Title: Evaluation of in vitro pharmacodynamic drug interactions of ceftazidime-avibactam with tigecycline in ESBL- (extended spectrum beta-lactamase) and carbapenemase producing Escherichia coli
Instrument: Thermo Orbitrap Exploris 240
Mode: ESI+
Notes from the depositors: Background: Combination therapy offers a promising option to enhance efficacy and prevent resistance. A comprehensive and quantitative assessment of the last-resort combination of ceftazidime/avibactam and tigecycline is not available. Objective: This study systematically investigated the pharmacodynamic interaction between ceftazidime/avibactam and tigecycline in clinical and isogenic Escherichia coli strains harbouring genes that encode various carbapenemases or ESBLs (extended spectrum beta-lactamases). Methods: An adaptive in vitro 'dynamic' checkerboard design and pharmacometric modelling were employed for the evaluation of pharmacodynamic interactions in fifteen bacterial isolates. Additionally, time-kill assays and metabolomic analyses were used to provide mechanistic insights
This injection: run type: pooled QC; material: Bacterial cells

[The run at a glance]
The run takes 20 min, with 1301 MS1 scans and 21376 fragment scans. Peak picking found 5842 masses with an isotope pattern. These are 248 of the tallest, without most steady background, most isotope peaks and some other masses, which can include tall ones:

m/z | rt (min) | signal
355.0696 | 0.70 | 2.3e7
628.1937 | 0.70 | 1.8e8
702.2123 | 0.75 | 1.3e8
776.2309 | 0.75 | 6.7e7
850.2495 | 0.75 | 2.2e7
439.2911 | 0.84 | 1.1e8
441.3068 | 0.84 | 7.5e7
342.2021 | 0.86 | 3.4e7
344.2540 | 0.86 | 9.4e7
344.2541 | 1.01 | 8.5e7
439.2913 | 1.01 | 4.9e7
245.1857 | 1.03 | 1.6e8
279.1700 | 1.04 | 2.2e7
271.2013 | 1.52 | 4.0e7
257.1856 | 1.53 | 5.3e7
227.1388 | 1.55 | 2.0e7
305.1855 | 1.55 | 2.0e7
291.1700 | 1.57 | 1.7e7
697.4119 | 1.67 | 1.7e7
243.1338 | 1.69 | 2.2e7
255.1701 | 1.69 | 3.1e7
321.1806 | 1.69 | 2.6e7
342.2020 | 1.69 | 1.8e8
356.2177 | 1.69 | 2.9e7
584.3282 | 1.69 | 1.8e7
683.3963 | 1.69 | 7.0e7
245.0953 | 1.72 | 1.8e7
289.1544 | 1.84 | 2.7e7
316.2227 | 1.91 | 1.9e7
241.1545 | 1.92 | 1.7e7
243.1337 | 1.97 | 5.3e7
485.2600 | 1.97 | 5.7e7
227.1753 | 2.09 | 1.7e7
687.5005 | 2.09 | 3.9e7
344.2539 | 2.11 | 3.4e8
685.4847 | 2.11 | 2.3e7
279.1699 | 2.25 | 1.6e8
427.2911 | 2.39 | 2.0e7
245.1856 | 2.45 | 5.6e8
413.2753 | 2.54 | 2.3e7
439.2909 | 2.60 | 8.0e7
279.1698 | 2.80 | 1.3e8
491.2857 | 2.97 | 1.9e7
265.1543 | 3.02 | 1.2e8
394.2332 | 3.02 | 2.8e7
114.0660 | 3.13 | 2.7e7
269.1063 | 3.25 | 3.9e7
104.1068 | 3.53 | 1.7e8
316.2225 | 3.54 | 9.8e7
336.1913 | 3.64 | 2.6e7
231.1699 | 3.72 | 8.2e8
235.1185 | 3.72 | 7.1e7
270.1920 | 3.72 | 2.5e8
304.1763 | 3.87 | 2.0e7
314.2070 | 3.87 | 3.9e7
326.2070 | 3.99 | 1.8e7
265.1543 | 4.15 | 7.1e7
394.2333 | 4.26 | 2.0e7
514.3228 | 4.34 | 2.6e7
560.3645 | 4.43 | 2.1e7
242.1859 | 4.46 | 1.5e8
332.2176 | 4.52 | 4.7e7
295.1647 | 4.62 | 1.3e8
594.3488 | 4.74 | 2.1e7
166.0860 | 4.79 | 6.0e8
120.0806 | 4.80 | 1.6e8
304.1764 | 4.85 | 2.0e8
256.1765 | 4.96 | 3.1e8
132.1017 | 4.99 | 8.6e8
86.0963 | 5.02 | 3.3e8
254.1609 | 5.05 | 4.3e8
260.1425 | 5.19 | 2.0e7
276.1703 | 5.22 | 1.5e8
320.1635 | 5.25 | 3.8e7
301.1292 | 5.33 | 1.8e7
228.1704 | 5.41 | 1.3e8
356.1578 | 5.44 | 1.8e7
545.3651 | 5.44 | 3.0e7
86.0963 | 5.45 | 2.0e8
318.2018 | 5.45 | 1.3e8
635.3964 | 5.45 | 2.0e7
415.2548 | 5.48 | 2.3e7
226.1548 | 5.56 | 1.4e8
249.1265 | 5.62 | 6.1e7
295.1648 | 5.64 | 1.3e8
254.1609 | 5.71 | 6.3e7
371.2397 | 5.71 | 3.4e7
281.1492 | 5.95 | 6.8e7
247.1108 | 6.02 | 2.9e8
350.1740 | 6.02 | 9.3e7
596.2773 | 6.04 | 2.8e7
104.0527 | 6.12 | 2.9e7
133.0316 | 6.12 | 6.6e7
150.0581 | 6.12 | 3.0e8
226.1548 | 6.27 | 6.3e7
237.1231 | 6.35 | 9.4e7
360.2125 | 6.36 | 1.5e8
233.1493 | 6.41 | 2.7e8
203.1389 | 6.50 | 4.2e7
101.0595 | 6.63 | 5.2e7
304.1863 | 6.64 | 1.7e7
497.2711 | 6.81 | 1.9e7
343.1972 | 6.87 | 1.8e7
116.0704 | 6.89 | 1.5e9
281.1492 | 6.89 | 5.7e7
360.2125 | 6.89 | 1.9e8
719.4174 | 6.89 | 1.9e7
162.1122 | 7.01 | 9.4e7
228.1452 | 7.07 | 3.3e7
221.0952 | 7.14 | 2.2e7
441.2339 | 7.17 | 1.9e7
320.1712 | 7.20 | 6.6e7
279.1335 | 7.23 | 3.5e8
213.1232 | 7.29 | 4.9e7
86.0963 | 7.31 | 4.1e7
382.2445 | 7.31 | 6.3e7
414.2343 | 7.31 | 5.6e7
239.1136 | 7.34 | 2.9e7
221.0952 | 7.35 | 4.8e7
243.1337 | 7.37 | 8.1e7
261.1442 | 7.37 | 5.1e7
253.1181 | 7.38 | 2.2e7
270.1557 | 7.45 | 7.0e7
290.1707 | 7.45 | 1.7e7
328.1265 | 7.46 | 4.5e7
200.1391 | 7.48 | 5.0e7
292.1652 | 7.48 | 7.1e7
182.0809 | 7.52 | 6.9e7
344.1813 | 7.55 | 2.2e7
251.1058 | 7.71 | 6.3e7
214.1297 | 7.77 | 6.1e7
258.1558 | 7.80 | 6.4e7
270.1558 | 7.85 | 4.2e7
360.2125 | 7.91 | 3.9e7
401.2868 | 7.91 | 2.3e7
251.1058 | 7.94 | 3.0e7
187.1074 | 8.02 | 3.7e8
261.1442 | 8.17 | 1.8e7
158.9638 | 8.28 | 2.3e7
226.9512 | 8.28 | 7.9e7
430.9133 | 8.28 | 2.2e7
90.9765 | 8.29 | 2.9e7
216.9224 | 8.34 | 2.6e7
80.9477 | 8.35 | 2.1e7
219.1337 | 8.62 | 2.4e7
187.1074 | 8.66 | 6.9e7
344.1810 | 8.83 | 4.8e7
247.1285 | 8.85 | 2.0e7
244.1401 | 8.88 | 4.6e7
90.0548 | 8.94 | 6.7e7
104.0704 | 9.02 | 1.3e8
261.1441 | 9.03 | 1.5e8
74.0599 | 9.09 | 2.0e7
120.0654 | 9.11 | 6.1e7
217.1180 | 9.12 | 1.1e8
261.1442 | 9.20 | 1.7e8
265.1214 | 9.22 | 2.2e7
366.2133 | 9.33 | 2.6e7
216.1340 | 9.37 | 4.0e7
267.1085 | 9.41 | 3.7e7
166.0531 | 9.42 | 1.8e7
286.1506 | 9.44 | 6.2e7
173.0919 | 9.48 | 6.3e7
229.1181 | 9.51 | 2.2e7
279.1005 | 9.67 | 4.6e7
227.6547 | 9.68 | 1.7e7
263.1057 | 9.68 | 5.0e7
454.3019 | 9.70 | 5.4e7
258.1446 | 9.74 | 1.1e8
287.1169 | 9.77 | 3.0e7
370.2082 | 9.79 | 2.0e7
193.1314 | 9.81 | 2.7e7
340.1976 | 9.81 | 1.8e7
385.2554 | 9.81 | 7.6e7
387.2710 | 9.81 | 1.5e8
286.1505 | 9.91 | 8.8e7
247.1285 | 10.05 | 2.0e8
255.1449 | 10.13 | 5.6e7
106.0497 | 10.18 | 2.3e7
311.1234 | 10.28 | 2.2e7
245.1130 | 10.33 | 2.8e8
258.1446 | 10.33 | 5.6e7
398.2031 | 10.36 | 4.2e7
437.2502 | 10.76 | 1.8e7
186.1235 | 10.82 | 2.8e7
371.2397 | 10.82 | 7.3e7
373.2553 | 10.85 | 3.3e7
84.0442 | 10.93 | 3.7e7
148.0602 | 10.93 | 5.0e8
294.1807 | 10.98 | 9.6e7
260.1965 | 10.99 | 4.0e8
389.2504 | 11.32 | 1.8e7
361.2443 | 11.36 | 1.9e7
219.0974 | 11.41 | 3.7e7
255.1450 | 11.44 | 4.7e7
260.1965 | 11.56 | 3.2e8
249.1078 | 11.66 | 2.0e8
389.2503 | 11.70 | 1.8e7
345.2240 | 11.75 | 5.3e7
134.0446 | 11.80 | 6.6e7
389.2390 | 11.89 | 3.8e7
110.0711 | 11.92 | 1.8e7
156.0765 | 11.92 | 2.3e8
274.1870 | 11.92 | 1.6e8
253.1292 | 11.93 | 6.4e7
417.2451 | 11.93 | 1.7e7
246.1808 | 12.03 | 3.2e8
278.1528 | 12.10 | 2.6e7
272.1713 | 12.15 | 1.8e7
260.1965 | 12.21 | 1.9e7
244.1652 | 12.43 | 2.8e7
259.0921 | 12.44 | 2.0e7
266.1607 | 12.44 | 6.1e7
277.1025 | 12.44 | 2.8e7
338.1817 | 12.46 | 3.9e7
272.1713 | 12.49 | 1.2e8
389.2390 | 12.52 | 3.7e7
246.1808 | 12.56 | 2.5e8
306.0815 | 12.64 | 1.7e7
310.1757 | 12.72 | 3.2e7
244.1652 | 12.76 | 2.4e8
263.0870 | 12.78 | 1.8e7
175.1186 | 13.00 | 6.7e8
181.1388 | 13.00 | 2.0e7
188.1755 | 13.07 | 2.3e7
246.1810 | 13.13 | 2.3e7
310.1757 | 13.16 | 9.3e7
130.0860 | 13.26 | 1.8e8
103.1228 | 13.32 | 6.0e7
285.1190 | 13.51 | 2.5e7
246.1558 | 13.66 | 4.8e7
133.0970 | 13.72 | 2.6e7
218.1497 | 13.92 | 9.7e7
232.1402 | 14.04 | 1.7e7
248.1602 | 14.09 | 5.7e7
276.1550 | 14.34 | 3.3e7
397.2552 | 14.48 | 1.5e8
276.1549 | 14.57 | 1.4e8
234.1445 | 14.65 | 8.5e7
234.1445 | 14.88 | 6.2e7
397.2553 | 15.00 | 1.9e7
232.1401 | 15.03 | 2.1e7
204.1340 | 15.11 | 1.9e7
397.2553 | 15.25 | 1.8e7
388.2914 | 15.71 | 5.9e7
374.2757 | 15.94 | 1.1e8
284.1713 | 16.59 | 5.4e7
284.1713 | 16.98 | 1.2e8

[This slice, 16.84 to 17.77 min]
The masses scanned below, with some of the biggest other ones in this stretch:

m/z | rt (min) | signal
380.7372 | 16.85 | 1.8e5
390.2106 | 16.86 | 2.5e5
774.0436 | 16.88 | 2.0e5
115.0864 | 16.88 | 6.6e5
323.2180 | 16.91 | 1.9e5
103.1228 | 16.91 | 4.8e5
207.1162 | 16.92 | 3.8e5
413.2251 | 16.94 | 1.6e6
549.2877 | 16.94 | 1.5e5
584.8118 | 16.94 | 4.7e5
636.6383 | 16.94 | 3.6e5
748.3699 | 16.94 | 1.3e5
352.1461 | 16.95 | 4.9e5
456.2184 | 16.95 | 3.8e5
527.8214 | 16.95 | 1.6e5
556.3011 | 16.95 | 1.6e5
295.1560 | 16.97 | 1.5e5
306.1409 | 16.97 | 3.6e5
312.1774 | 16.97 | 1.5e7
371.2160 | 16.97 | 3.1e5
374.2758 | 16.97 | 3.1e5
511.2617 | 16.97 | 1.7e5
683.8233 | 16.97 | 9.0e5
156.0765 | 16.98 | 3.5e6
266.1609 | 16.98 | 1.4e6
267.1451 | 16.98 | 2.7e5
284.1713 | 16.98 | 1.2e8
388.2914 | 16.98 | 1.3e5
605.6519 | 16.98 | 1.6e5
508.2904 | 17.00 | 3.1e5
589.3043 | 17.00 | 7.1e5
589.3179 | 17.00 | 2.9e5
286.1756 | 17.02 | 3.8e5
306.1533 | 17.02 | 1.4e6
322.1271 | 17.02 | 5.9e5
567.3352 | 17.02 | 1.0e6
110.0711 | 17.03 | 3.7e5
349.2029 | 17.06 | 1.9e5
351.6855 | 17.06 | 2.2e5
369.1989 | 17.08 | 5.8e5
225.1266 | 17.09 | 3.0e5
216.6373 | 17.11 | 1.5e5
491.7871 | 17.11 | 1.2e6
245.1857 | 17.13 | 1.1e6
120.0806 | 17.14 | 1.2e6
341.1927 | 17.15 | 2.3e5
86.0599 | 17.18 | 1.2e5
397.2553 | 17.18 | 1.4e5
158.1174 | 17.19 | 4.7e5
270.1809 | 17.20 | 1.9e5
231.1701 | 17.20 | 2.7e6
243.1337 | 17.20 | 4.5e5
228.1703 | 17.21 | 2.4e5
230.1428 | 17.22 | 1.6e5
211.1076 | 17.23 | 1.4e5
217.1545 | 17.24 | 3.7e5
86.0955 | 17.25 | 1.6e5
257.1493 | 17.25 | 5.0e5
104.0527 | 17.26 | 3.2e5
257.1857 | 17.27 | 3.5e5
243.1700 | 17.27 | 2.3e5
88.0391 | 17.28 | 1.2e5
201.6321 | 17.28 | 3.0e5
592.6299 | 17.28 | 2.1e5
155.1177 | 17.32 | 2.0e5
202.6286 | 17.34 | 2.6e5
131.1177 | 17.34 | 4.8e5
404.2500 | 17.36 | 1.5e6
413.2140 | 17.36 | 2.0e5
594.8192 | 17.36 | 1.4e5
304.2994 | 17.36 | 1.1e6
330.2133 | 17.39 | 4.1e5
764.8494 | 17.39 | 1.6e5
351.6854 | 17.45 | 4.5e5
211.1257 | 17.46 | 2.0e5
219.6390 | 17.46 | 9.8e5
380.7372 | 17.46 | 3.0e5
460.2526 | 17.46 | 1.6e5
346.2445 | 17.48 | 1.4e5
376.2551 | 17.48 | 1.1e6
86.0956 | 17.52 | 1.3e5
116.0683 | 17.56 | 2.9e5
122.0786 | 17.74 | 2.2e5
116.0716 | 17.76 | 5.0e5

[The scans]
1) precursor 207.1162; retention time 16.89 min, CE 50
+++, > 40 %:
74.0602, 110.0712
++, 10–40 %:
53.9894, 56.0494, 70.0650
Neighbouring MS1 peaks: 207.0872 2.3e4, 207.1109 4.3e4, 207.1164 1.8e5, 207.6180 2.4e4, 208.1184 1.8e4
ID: Ion formula probably C8H19N2O2S+. Another ion of the same compound would help confirm this.

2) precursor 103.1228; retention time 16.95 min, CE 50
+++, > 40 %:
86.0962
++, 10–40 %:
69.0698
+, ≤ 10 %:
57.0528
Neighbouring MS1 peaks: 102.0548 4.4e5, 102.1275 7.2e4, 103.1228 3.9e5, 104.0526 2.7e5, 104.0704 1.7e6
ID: Likely Cadaverine, NCCCCCN (C5H14N2, [M+H]+).
Fragment ions: 86.0962 C5H12N+ loss of NH3
Ranked candidates for C5H14N2 [M+H]+: Cadaverine, NCCCCCN: 86%; none of these: 14%

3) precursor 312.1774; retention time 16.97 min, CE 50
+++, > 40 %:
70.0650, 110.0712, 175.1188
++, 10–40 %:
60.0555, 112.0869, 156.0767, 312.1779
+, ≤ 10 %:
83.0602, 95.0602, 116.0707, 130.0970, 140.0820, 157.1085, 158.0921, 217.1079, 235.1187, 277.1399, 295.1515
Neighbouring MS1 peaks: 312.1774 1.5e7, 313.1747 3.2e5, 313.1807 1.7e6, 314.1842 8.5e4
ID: [M+H]+ of C12H21N7O3; a weak lead is arginylhistidine, N=C(N)NCCCC(N)C(=O)NC(Cc1cnc[nH]1)C(=O)O or something close to it. Class: Carboxylic acids and derivatives.
Fragment ions: 312.1779 C12H22N7O3+ (precursor); 175.1188 C6H15N4O2+ loss of C6H7N3O; 158.0921 C6H12N3O2+ loss of C6H10N4O; 157.1085 C6H13N4O+ loss of C6H9N3O2; 156.0767 C6H10N3O2+ loss of C6H12N4O; 140.0820 C6H10N3O+ loss of C6H12N4O2; 130.0970 C5H12N3O+ loss of C7H10N4O2; 116.0707 C5H10NO2+ loss of C7H12N6O; 112.0869 C5H10N3+; 110.0712 C5H8N3+; 95.0602 C5H7N2+; 70.0650 C4H8N+
Ranked candidates for C12H21N7O3 [M+H]+: arginylhistidine, N=C(N)NCCCC(N)C(=O)NC(Cc1cnc[nH]1)C(=O)O: 32%; histidylarginine, NC(N)=NCCCC(NC(=O)C(N)Cc1cnc[nH]1)C(=O)O: 5%; none of these: 63%

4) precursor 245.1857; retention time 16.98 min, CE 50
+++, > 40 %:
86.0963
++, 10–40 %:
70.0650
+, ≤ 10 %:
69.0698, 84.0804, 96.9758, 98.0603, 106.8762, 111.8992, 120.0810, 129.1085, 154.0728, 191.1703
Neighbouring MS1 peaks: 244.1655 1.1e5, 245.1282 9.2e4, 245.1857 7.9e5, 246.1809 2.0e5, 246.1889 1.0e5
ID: [M+H]+ of C12H24N2O3; a weak lead is H-Leu-Ile-OH, CCC(C)C(NC(=O)C(N)CC(C)C)C(=O)O or something close to it. Class: Carboxylic acids and derivatives.
Fragment ions: 120.0810 C8H10N+; 98.0603 C5H8NO+ loss of C7H17NO2; 86.0963 C5H12N+ loss of C7H13NO3; 84.0804 C5H10N+ loss of C7H15NO3; 70.0650 C4H8N+ loss of C8H17NO3; 69.0698 C5H9+ loss of C7H16N2O3

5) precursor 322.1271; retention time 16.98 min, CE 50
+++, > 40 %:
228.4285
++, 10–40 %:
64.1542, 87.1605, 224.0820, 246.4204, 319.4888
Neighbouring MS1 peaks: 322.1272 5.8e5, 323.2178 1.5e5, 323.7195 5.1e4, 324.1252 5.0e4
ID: Ion formula C12H21KN5O3+; adduct and structure open. Another ion of the same compound would help confirm this. Some main peaks are unassigned, so the spectrum may be mixed.

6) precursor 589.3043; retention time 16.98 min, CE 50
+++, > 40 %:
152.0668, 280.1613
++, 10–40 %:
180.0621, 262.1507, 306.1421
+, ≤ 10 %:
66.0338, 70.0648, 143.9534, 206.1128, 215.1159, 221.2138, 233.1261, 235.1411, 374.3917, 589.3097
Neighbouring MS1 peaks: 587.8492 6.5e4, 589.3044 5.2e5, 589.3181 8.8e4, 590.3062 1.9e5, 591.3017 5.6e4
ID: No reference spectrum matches. Formula: undetermined. Small ions: 70.0648 C4H8N+, 66.0338 C4H4N+.

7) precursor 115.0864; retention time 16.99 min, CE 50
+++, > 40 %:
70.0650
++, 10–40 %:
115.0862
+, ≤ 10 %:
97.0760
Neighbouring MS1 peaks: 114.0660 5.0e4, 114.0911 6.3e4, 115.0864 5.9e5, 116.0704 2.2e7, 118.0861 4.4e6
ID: Ion formula C5H11N2O+; adduct and structure open. Class: Carboxylic acids and derivatives.
Fragment ions: 115.0862 C5H11N2O+ (precursor); 97.0760 C5H9N2+ loss of H2O; 70.0650 C4H8N+ loss of CH3NO
Ranked candidates: 3-aminopiperidin-2-one, NC1CCCNC1=O as [M+H]+: 27%; Ornithine, NCCCC(N)C(=O)O as [M+H-H2O]+: 27%; prolinamide, NC(=O)C1CCCN1 as [M+H]+: 7%; none of these: 39%

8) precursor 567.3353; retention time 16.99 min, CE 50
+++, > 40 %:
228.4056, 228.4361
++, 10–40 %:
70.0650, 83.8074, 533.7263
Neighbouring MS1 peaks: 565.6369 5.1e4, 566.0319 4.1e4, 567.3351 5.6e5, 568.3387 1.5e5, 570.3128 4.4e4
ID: Elutes with scan 5, and the two masses fit one molecule, C12H21N5O3, as [M+K]+ there and [2M+H]+ here. So this ion is probably C24H43N10O6+.

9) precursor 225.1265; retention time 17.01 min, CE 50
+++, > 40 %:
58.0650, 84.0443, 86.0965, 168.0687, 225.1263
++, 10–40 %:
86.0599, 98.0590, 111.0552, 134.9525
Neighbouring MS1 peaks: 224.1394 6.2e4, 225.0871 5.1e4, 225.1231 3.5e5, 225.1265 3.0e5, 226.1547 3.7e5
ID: Ion formula C8H21N2O3S+; adduct and structure open. Class: Organic sulfonic acids and derivatives. A better scan would help confirm this. The spectrum may be mixed.
Fragment ions: 225.1263 C8H21N2O3S+ (precursor); 168.0687 C5H14NO3S+ loss of C3H7N; 111.0552 C5H7N2O+; 98.0590 C5H8NO+; 86.0965 C5H12N+ loss of C3H9NO3S; 86.0599 C4H8NO+; 84.0443 C4H6NO+; 58.0650 C3H8N+ loss of C5H13NO3S

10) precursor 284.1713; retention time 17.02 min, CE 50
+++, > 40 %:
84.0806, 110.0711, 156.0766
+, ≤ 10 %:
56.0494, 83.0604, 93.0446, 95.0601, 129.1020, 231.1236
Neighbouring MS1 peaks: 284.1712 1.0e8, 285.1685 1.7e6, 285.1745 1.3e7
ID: Appears at about the same time as scan 5, and the two masses fit one molecule, C12H21N5O3, as [M+K]+ there and [M+H]+ here. [M+H]+ of C12H21N5O3; probably lysylhistidine, NCCCCC(N)C(=O)NC(Cc1cnc[nH]1)C(=O)O or a near isomer. Class: Carboxylic acids and derivatives.
Fragment ions: 156.0766 C6H10N3O2+ loss of C6H12N2O; 110.0711 C5H8N3+ loss of C7H14N2O3; 95.0601 C5H7N2+ loss of C7H15N3O3; 84.0806 C5H10N+; 83.0604 C4H7N2+

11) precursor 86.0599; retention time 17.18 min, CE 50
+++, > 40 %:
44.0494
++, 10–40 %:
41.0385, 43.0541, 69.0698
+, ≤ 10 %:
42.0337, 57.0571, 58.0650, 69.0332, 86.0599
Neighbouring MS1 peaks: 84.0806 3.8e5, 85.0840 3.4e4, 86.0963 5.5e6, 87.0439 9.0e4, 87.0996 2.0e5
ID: Likely formula C4H7NO ([M+H]+, ion C4H8NO+). The spectrum may be mixed.
Fragment ions: 86.0599 C4H8NO+ (precursor); 69.0332 C4H5O+ loss of NH3; 44.0494 C2H6N+ loss of C2H2O; 43.0541 C3H7+ loss of HNCO; 42.0337 C2H4N+ loss of C2H4O; 41.0385 C3H5+ loss of CH3NO
Ranked candidates for C4H7NO [M+H]+: pyrrolidin-3-one, O=C1CCNC1: 10%; 2-methylazetidin-3-one, CC1NCC1=O: 3%; none of these: 87%

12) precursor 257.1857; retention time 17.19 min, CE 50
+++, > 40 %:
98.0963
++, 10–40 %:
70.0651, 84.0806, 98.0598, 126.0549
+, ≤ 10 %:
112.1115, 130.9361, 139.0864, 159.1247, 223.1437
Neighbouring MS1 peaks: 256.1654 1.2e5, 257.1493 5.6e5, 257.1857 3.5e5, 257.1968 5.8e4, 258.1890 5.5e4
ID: Ion formula probably C13H25N2O3+. The spectrum may be mixed.
Fragment ions: 223.1437 C12H19N2O2+; 139.0864 C7H11N2O+ loss of C6H14O2; 126.0549 C6H8NO2+ loss of C7H17NO; 112.1115 C7H14N+ loss of C6H11NO3; 98.0963 C6H12N+ loss of C7H13NO3; 98.0598 C5H8NO+ loss of C8H17NO2; 84.0806 C5H10N+ loss of C8H15NO3; 70.0651 C4H8N+ loss of C9H17NO3

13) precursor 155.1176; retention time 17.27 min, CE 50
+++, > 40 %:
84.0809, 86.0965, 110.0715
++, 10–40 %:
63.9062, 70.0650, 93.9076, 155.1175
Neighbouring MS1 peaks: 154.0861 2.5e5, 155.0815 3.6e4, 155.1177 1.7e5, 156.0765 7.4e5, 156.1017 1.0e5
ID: Ion formula C8H15N2O+; adduct and structure open.
Fragment ions: 155.1175 C8H15N2O+ (precursor); 86.0965 C5H12N+ loss of C3H3NO; 84.0809 C5H10N+ loss of C3H5NO; 70.0650 C4H8N+ loss of C4H7NO

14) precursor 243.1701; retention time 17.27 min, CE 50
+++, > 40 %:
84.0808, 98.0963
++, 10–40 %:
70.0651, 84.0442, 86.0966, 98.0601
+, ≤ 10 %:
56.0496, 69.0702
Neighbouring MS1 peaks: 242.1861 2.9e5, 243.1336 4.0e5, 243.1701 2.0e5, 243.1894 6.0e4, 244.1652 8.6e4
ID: Ion formula C12H23N2O3+; adduct and structure open.
Fragment ions: 98.0963 C6H12N+ loss of C6H11NO3; 98.0601 C5H8NO+ loss of C7H15NO2; 86.0966 C5H12N+ loss of C7H11NO3; 84.0808 C5H10N+ loss of C7H13NO3; 84.0442 C4H6NO+ loss of C8H17NO2; 70.0651 C4H8N+ loss of C8H15NO3; 69.0702 C5H9+ loss of C7H14N2O3; 56.0496 C3H6N+ loss of C9H17NO3

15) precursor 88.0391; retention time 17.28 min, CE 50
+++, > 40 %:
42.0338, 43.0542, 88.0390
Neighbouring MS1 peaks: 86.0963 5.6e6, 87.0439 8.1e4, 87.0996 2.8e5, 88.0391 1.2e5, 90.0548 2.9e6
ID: Likely formula C3H5NO2 ([M+H]+, ion C3H6NO2+).
Fragment ions: 88.0390 C3H6NO2+ (precursor); 42.0338 C2H4N+ loss of CH2O2
Ranked candidates for C3H5NO2 [M+H]+: Dehydroalanine, C=C(N)C(=O)O: 12%; aziridine-2-carboxylic acid, O=C(O)C1CN1: 12%; 2-Oxazolidinone, O=C1NCCO1: 6%; none of these: 70%

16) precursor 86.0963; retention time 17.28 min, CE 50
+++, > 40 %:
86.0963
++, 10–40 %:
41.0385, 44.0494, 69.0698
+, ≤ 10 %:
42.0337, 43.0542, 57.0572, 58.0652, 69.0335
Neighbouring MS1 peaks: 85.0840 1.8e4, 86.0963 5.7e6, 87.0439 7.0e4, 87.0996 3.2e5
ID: Ion formula C5H12N+; adduct and structure open. May be an in-source fragment.
Fragment ions: 86.0963 C5H12N+ (precursor); 69.0698 C5H9+ loss of NH3; 44.0494 C2H6N+ loss of C3H6; 43.0542 C3H7+ loss of C2H5N; 42.0337 C2H4N+ loss of C3H8; 41.0385 C3H5+ loss of C2H7N

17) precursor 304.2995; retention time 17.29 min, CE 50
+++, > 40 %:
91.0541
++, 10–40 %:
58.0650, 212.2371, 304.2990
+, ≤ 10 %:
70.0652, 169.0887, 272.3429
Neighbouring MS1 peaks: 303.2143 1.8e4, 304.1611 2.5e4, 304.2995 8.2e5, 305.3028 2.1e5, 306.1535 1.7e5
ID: Ion formula C21H38N+; adduct and structure open. Class: Benzene and substituted derivatives.
Fragment ions: 304.2990 C21H38N+ (precursor); 212.2371 C14H30N+ loss of C7H8; 91.0541 C7H7+; 58.0650 C3H8N+

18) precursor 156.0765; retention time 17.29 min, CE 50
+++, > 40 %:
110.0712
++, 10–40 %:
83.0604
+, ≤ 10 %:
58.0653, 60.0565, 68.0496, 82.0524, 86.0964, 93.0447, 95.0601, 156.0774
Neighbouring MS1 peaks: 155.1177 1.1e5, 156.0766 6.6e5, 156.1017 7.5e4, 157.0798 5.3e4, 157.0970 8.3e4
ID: [M+H]+, C6H9N3O2, NC(Cc1cnc[nH]1)C(=O)O, histidine [level 2].
Fragment ions: 156.0774 C6H10N3O2+ (precursor); 110.0712 C5H8N3+ histidine immonium; 95.0601 C5H7N2+ loss of CH3NO2; 93.0447 C5H5N2+ loss of CH5NO2; 83.0604 C4H7N2+ (piece *Cc1cnc[nH]1); 68.0496 C4H6N+ loss of C2H4N2O2

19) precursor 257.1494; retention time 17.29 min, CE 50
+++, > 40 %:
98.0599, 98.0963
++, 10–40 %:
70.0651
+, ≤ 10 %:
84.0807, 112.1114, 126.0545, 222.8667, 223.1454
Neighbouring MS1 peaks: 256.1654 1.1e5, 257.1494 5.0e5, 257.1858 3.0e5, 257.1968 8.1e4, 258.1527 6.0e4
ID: Ion formula C12H21N2O4+; adduct and structure open. Class: Carboxylic acids and derivatives.
Fragment ions: 126.0545 C6H8NO2+ loss of C6H13NO2; 112.1114 C7H14N+ loss of C5H7NO4; 98.0963 C6H12N+ loss of C6H9NO4; 98.0599 C5H8NO+ loss of C7H13NO3; 84.0807 C5H10N+ loss of C7H11NO4; 70.0651 C4H8N+ loss of C8H13NO4

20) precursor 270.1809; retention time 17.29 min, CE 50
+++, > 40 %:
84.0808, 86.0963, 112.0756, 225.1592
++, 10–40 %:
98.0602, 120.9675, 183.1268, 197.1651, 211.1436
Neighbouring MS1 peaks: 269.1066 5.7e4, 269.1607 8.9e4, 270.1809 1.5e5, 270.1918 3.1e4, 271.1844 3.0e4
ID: Ion formula probably C13H24N3O3+.
Fragment ions: 225.1592 C12H21N2O2+ loss of CH3NO; 211.1436 C11H19N2O2+ loss of C2H5NO; 197.1651 C11H21N2O+ loss of C2H3NO2; 112.0756 C6H10NO+ loss of C7H14N2O2; 98.0602 C5H8NO+ loss of C8H16N2O2; 86.0963 C5H12N+ loss of C8H12N2O3; 84.0808 C5H10N+ loss of C8H14N2O3

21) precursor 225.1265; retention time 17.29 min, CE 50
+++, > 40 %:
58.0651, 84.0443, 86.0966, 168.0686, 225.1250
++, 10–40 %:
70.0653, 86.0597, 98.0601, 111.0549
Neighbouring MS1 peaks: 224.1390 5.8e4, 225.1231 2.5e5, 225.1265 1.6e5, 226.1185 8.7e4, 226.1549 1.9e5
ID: Ion formula C8H21N2O3S+; adduct and structure open. Class: Organic sulfonic acids and derivatives.
Fragment ions: 225.1250 C8H21N2O3S+ (precursor); 168.0686 C5H14NO3S+ loss of C3H7N; 111.0549 C5H7N2O+; 98.0601 C5H8NO+; 86.0966 C5H12N+ loss of C3H9NO3S; 86.0597 C4H8NO+; 84.0443 C4H6NO+; 70.0653 C4H8N+; 58.0651 C3H8N+ loss of C5H13NO3S

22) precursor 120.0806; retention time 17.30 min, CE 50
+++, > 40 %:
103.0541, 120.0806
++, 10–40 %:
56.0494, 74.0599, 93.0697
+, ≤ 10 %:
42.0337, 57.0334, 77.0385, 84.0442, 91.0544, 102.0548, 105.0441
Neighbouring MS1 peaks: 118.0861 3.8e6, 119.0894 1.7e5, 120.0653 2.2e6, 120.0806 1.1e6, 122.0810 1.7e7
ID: Ion formula C8H10N+; adduct and structure open. May be an in-source fragment.
Fragment ions: 120.0806 C8H10N+ (precursor); 103.0541 C8H7+ loss of NH3; 93.0697 C7H9+ loss of HCN; 91.0544 C7H7+ loss of CH3N; 77.0385 C6H5+ loss of C2H5N; 56.0494 C3H6N+ loss of C5H4

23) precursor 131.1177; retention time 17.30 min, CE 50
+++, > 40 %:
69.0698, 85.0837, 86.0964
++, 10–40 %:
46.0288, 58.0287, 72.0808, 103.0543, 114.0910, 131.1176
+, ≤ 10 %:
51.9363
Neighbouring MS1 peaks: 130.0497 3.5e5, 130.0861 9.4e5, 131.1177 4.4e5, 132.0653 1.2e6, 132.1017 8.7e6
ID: Likely formula C6H14N2O ([M+H]+, ion C6H15N2O+). Class: Carboxylic acids and derivatives.
Fragment ions: 131.1176 C6H15N2O+ (precursor); 114.0910 C6H12NO+ loss of NH3; 86.0964 C5H12N+ loss of CH3NO; 72.0808 C4H10N+ loss of C2H5NO; 69.0698 C5H9+ loss of CH6N2O; 58.0287 C2H4NO+ loss of C4H11N; 46.0288 CH4NO+ loss of C5H11N
Ranked candidates for C6H14N2O [M+H]+: N-(5-aminopentyl)formamide, NCCCCCNC=O: 45%; none of these: 55%

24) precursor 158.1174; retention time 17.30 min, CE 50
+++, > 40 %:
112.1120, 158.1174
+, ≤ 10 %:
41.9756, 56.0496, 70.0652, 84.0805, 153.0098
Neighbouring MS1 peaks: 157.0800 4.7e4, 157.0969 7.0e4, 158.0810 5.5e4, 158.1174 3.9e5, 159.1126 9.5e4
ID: Likely formula C8H15NO2 ([M+H]+, ion C8H16NO2+). Class: Carboxylic acids and derivatives.
Fragment ions: 158.1174 C8H16NO2+ (precursor); 112.1120 C7H14N+ loss of CH2O2; 84.0805 C5H10N+ loss of C3H6O2; 70.0652 C4H8N+ loss of C4H8O2; 56.0496 C3H6N+ loss of C5H10O2
Ranked candidates for C8H15NO2 [M+H]+: 2-(ethenylamino)-4-methylpentanoic acid, C=CNC(CC(C)C)C(=O)O: 18%; 2-methyl-4-(2-methylpropyl)-1,3-oxazolidin-5-one, CC(C)CC1NC(C)OC1=O: 9%; 2-(pentylideneamino)propanoic acid, CCCCC=NC(C)C(=O)O: 6%; C=CNC(C(=O)O)C(C)CC (in silico): 5%; none of these: 62%

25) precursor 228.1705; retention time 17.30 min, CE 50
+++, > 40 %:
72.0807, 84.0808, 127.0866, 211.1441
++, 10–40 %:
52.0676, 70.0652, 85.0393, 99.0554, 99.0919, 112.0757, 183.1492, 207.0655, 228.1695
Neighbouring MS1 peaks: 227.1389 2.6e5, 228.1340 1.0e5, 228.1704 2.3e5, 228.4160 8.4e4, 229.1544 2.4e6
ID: Ion formula C11H22N3O2+; adduct and structure open.
Fragment ions: 228.1695 C11H22N3O2+ (precursor); 211.1441 C11H19N2O2+ loss of NH3; 183.1492 C10H19N2O+ loss of CH3NO; 127.0866 C6H11N2O+ loss of C5H11NO; 112.0757 C6H10NO+ loss of C5H12N2O; 99.0919 C5H11N2+ loss of C6H11NO2; 99.0554 C4H7N2O+ loss of C7H15NO; 85.0393 C3H5N2O+ loss of C8H17NO; 84.0808 C5H10N+ loss of C6H12N2O2; 72.0807 C4H10N+ loss of C7H12N2O2; 70.0652 C4H8N+ loss of C7H14N2O2

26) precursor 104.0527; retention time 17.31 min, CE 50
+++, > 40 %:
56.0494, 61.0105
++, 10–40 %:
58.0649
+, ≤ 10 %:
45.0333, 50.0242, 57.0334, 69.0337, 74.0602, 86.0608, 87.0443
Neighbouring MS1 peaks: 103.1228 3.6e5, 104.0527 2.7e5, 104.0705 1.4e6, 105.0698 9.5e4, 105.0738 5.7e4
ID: Ion formula C4H10NS+; adduct and structure open. May be an in-source fragment.
Fragment ions: 61.0105 C2H5S+ loss of C2H5N; 58.0649 C3H8N+ loss of CH2S; 56.0494 C3H6N+ loss of CH4S

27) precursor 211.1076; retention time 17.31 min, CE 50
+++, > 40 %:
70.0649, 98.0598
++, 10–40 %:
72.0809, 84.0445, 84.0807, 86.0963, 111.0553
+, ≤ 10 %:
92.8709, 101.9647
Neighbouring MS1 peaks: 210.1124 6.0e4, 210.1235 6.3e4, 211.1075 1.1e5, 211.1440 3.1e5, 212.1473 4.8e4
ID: Ion formula C10H15N2O3+; adduct and structure open. Class: Carboxylic acids and derivatives.
Fragment ions: 111.0553 C5H7N2O+ loss of C5H8O2; 98.0598 C5H8NO+ loss of C5H7NO2; 86.0963 C5H12N+ loss of C5H3NO3; 84.0807 C5H10N+ loss of C5H5NO3; 84.0445 C4H6NO+ loss of C6H9NO2; 72.0809 C4H10N+ loss of C6H5NO3; 70.0649 C4H8N+ loss of C6H7NO3

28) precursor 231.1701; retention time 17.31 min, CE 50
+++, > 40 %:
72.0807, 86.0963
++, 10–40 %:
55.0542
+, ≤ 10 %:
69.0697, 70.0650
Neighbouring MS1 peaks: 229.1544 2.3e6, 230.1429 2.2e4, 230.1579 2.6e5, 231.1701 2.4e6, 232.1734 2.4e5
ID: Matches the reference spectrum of ValylIsoleucine. Formula C11H22N2O3, ion [M+H]+, structure CCC(C)C(NC(=O)C(N)C(C)C)C(=O)O. No standard was run, so an isomer is possible. Compound class: Organic acids and derivatives > Carboxylic acids and derivatives.
Fragment ions: 86.0963 C5H12N+ loss of C6H11NO3; 72.0807 C4H10N+ loss of C7H13NO3; 70.0650 C4H8N+ loss of C7H15NO3; 55.0542 C4H7+ loss of C7H16N2O3

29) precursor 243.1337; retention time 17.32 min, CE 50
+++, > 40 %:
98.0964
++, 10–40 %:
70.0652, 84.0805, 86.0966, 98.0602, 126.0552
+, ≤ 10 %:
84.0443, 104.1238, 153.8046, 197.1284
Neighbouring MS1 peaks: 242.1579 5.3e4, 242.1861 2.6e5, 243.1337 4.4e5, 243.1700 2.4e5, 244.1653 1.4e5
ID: Ion formula C11H19N2O4+; adduct and structure open.
Fragment ions: 197.1284 C10H17N2O2+ loss of CH2O2; 126.0552 C6H8NO2+ loss of C5H11NO2; 98.0964 C6H12N+ loss of C5H7NO4; 98.0602 C5H8NO+ loss of C6H11NO3; 86.0966 C5H12N+ loss of C6H7NO4; 84.0805 C5H10N+ loss of C6H9NO4; 84.0443 C4H6NO+ loss of C7H13NO3; 70.0652 C4H8N+ loss of C7H11NO4

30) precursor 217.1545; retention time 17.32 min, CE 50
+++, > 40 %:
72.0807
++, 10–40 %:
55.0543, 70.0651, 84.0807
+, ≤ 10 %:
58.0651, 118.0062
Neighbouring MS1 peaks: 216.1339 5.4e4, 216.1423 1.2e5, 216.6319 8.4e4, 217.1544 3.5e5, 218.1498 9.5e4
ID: Likely formula C10H20N2O3 ([M+H]+, ion C10H21N2O3+).
Fragment ions: 84.0807 C5H10N+ loss of C5H11NO3; 72.0807 C4H10N+ loss of C6H11NO3; 70.0651 C4H8N+ loss of C6H13NO3; 58.0651 C3H8N+ loss of C7H13NO3; 55.0543 C4H7+ loss of C6H14N2O3
Ranked candidates for C10H20N2O3 [M+H]+: Valylvaline, CC(C)C(N)C(=O)NC(C(=O)O)C(C)C: 13%; none of these: 87%

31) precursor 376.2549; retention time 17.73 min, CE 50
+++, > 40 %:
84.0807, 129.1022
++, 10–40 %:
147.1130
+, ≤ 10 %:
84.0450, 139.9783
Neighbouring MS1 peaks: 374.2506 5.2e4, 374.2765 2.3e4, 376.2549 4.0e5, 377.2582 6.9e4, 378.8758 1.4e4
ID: Likely formula C16H33N5O5 ([M+H]+, ion C16H34N5O5+). Class: Polypeptides.
Fragment ions: 147.1130 C6H15N2O2+; 129.1022 C6H13N2O+; 84.0807 C5H10N+; 84.0450 C4H6NO+
Ranked candidates for C16H33N5O5 [M+H]+: lysylthreonyllysine, CC(O)C(NC(=O)C(N)CCCCN)C(=O)NC(CCCCN)C(=O)O: 21%; threonyllysyllysine, CC(O)C(N)C(=O)NC(CCCCN)C(=O)NC(CCCCN)C(=O)O: 6%; none of these: 73%

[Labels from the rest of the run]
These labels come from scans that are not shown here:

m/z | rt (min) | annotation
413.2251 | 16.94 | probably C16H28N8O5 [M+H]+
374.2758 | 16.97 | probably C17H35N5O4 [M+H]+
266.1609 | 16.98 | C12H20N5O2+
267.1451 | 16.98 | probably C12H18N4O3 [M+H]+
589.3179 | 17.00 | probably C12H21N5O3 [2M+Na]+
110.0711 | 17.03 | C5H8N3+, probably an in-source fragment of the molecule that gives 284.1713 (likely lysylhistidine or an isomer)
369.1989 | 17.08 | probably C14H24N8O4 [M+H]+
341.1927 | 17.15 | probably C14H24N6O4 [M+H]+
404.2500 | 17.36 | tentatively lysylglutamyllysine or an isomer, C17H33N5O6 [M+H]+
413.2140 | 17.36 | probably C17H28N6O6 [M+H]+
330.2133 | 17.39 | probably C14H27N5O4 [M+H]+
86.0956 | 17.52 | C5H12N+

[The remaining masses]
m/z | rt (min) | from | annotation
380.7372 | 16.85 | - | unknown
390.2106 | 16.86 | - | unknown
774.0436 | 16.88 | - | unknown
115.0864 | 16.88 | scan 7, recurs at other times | C5H11N2O+ (perhaps background, or a peak's tail)
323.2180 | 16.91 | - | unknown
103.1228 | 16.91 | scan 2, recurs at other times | likely Cadaverine, C5H14N2 [M+H]+ (perhaps background, or a peak's tail)
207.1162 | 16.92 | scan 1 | tentatively C8H19N2O2S+
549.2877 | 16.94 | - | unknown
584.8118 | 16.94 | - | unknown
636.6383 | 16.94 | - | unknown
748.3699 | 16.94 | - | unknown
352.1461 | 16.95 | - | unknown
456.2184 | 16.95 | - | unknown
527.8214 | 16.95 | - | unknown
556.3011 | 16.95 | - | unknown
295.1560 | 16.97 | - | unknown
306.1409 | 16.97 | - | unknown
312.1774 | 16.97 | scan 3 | tentatively arginylhistidine or an isomer, C12H21N7O3 [M+H]+
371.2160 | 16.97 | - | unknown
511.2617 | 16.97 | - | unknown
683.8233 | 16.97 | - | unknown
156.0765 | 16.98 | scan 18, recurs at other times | putatively histidine, C6H9N3O2 [M+H]+ (perhaps background, or a peak's tail)
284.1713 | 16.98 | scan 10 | likely lysylhistidine or an isomer, C12H21N5O3 [M+H]+
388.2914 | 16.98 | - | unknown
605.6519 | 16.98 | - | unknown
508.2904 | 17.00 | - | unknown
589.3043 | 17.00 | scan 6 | unknown
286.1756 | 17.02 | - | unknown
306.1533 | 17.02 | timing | probably [M+Na]+ of the molecule that gives 284.1713 (likely lysylhistidine or an isomer)
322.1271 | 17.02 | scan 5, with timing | probably [M+K]+ of the molecule that gives 284.1713 (likely lysylhistidine or an isomer)
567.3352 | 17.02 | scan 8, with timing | probably [2M+H]+ of the molecule that gives 589.3179 (C12H21N5O3)
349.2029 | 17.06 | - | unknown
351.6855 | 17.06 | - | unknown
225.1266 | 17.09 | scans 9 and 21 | probably C8H21N2O3S+ (the spectrum may be mixed)
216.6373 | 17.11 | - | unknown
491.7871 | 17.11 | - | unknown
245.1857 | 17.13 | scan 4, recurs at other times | tentatively H-Leu-Ile-OH or an isomer, C12H24N2O3 [M+H]+ (perhaps background, or a peak's tail)
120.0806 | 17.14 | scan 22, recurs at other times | C8H10N+ (perhaps background, or a peak's tail)
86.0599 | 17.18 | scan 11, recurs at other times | probably C4H7NO [M+H]+ (the spectrum may be mixed) (perhaps background, or a peak's tail)
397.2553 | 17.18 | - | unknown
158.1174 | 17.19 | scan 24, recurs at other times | probably C8H15NO2 [M+H]+ (perhaps background, or a peak's tail)
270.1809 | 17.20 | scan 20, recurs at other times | tentatively C13H24N3O3+ (perhaps background, or a peak's tail)
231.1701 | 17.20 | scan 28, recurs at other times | putatively ValylIsoleucine or an isomer, C11H22N2O3 [M+H]+ (perhaps background, or a peak's tail)
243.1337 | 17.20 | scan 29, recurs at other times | C11H19N2O4+ (perhaps background, or a peak's tail)
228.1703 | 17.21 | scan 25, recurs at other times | C11H22N3O2+ (perhaps background, or a peak's tail)
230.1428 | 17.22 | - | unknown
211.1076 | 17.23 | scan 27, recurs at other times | C10H15N2O3+ (perhaps background, or a peak's tail)
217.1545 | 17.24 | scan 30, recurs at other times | probably C10H20N2O3 [M+H]+ (perhaps background, or a peak's tail)
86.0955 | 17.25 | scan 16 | C5H12N+
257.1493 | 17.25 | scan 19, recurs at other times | C12H21N2O4+ (perhaps background, or a peak's tail)
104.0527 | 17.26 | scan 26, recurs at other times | C4H10NS+ (perhaps background, or a peak's tail)
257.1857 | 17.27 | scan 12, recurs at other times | tentatively C13H25N2O3+ (the spectrum may be mixed) (perhaps background, or a peak's tail)
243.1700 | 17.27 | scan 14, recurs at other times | C12H23N2O3+ (perhaps background, or a peak's tail)
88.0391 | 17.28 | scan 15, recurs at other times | probably C3H5NO2 [M+H]+ (perhaps background, or a peak's tail)
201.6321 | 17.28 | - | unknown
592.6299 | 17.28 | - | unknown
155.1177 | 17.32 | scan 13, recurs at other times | C8H15N2O+ (perhaps background, or a peak's tail)
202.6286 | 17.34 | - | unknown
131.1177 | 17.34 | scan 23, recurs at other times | probably C6H14N2O [M+H]+ (perhaps background, or a peak's tail)
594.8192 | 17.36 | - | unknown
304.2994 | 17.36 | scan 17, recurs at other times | C21H38N+ (perhaps background, or a peak's tail)
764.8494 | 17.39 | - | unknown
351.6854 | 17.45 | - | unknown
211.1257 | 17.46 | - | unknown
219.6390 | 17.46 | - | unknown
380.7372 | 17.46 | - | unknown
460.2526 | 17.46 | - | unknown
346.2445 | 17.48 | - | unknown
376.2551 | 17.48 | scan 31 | probably C16H33N5O5 [M+H]+
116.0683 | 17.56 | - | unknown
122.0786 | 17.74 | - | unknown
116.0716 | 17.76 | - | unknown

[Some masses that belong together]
- At 16.98 min, 4 masses probably come from one molecule, likely lysylhistidine or an isomer (C12H21N5O3): 284.1713 [M+H]+, 306.1533 [M+Na]+, 322.1271 [M+K]+ and 110.0711 fragment.
- At 17.00 min, 2 masses probably come from one molecule, C12H21N5O3: 589.3179 [2M+Na]+ and 567.3352 [2M+H]+.